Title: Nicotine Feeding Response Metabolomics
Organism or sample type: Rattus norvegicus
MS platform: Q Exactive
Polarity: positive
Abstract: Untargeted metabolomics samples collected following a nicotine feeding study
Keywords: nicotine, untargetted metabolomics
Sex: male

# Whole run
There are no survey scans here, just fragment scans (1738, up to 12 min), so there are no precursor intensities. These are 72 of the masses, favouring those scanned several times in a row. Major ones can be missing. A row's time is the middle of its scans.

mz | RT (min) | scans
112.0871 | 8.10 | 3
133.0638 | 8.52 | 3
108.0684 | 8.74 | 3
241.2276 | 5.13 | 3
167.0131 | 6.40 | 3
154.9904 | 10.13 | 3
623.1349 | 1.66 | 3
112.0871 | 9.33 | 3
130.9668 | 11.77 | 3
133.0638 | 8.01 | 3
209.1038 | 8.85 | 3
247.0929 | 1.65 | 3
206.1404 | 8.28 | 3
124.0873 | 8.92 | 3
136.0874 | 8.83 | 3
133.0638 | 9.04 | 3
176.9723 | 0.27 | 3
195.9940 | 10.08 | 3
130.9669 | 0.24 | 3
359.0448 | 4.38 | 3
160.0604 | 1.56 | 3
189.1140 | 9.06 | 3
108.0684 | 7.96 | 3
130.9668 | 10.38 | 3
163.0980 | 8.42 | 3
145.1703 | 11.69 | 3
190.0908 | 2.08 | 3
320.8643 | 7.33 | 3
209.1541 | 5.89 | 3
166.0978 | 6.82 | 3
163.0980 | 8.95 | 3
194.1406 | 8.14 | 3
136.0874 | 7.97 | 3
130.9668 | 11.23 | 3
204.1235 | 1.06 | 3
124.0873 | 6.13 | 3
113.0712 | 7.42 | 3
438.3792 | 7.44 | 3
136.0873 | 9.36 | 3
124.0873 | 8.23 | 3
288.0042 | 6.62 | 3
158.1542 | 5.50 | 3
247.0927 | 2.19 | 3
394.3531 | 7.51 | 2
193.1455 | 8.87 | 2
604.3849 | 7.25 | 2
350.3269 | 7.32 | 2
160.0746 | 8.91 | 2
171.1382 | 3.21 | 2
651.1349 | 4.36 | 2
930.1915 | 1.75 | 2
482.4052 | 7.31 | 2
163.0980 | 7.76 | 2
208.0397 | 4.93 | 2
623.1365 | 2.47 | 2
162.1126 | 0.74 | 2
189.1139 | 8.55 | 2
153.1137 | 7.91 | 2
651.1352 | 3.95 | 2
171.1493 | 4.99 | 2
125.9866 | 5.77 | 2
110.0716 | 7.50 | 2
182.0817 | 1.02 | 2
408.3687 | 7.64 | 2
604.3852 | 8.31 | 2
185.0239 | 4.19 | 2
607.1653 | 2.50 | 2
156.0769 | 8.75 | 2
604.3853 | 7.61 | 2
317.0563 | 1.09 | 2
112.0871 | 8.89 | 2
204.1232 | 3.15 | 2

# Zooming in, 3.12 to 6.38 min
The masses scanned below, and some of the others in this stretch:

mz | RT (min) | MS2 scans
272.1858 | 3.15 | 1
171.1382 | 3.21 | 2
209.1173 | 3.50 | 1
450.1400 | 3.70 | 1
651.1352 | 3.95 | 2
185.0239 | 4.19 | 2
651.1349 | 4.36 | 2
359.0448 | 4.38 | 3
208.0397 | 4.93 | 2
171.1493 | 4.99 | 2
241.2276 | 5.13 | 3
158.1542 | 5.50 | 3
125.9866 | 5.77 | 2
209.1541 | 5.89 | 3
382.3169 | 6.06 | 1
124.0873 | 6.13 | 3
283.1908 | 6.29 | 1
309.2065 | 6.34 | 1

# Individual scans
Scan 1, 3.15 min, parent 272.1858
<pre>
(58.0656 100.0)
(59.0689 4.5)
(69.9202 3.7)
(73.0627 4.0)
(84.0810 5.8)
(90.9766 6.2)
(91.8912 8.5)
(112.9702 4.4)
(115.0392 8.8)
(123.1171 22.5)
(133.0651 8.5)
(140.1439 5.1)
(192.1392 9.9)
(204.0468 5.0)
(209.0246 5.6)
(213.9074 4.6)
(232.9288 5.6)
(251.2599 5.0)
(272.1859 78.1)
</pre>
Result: Assigned product ions: 192.1392 C12H18NO+, 123.1171 C9H15+, 58.0656 C3H8N+. Likely formula C14H25NO4 ([M+H]+, ion C14H26NO4+).
Chance of each structure for C14H25NO4 [M+H]+:
- CC1(C)CC(OC(=O)CCCC(=O)O)CC(C)(C)N1 (35%)
- COC(=O)CCC(=O)OC1CC(C)(C)NC(C)(C)C1 (26%)
- CC(CC(=O)OC1CC(C)(C)NC(C)(C)C1)C(=O)O (5%)
- none of these (34%)

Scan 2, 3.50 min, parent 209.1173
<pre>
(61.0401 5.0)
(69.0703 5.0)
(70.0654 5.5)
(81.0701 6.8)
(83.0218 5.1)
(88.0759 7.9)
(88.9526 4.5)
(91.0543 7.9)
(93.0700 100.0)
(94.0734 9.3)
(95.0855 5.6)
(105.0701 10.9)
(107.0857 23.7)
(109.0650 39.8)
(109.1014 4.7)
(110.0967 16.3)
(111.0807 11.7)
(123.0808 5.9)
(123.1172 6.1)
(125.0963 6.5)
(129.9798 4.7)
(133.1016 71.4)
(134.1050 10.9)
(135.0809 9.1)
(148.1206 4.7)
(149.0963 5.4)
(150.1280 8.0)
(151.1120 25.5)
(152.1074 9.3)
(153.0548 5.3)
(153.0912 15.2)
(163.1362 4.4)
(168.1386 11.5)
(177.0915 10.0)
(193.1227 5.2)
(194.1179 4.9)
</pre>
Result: The ion is C12H17O3+.

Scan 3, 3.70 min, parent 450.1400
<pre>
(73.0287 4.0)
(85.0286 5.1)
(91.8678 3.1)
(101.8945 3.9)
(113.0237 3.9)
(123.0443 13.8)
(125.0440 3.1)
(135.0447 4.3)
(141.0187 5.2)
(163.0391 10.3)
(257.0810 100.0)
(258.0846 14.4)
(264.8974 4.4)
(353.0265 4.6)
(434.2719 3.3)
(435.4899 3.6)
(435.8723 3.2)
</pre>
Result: Likely formula C21H20O10 ([M+NH4]+, ion C21H24NO10+). Class: Isoflavonoids.
Chance of each structure for C21H20O10 [M+NH4]+:
- O=C1c2ccc(O)cc2OCC1c1ccc(OC2OC(C(=O)O)C(O)C(O)C2O)cc1 (in silico) (18%)
- Dihydrodaidzein 7-O-glucuronide, O=C1c2ccc(OC3OC(C(=O)O)C(O)C(O)C3O)cc2OCC1c1ccc(O)cc1 (11%)
- none of these (71%)

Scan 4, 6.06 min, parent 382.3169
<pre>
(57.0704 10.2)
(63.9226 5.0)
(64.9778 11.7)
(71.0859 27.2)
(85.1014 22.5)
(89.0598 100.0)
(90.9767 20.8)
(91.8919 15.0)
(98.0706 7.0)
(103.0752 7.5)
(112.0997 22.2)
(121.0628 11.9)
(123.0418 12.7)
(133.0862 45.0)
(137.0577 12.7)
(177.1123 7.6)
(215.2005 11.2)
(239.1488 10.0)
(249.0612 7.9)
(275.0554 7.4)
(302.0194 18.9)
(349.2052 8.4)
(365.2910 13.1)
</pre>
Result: Peaks explained: 133.0862 C6H13O3+, 89.0598 C4H9O2+. Likely formula C19H40O6 ([M+NH4]+, ion C19H44NO6+). Class: Organooxygen compounds.
Chance of each structure for C19H40O6 [M+NH4]+:
- 3,6,9,12,15-Pentaoxatetracosan-1-ol, CCCCCCCCCOCCOCCOCCOCCOCCO (41%)
- CCC(C)CCCCCOCCOCCOCCOCCOCCO (12%)
- CC(C)CCCCCCOCCOCCOCCOCCOCCO (6%)
- CCCC(C)CCCCOCCOCCOCCOCCOCCO (4%)
- CCCCCC(C)CCOCCOCCOCCOCCOCCO (3%)
- none of these (34%)

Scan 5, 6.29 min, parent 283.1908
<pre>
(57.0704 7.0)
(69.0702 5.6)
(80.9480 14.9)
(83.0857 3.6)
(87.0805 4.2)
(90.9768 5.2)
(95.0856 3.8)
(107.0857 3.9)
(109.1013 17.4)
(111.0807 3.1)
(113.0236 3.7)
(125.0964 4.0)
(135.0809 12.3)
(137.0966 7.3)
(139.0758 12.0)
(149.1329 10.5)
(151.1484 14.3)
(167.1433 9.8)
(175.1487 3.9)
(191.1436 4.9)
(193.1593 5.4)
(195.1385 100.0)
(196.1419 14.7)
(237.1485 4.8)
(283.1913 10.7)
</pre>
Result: Likely formula C16H26O4 ([M+H]+, ion C16H27O4+).

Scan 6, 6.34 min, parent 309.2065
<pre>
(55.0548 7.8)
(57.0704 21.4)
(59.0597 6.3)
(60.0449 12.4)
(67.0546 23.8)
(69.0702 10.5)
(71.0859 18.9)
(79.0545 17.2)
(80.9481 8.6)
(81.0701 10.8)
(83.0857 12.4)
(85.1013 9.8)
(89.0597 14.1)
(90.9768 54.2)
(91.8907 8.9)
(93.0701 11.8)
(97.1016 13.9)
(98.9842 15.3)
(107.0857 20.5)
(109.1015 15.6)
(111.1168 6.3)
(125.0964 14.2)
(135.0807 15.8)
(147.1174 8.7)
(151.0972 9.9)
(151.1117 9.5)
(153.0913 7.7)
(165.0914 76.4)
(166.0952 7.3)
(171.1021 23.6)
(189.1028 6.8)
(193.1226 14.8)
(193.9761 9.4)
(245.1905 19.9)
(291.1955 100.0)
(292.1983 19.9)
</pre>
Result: Likely formula C18H28O4 ([M+H]+, ion C18H29O4+).

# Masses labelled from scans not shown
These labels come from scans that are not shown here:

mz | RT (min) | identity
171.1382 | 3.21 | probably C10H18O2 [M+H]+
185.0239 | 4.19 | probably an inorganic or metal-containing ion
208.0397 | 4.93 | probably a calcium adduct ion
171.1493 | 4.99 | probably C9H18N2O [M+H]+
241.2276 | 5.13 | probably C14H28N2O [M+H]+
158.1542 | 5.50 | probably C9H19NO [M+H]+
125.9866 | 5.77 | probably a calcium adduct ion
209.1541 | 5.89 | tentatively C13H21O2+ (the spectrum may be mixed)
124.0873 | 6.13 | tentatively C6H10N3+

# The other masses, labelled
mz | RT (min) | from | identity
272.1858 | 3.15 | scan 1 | probably C14H25NO4 [M+H]+
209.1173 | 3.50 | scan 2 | C12H17O3+
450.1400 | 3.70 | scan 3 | probably C21H20O10 [M+NH4]+
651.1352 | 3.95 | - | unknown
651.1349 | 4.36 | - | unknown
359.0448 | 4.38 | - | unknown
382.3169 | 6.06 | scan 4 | probably C19H40O6 [M+NH4]+
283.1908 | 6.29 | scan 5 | probably C16H26O4 [M+H]+
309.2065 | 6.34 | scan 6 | probably C18H28O4 [M+H]+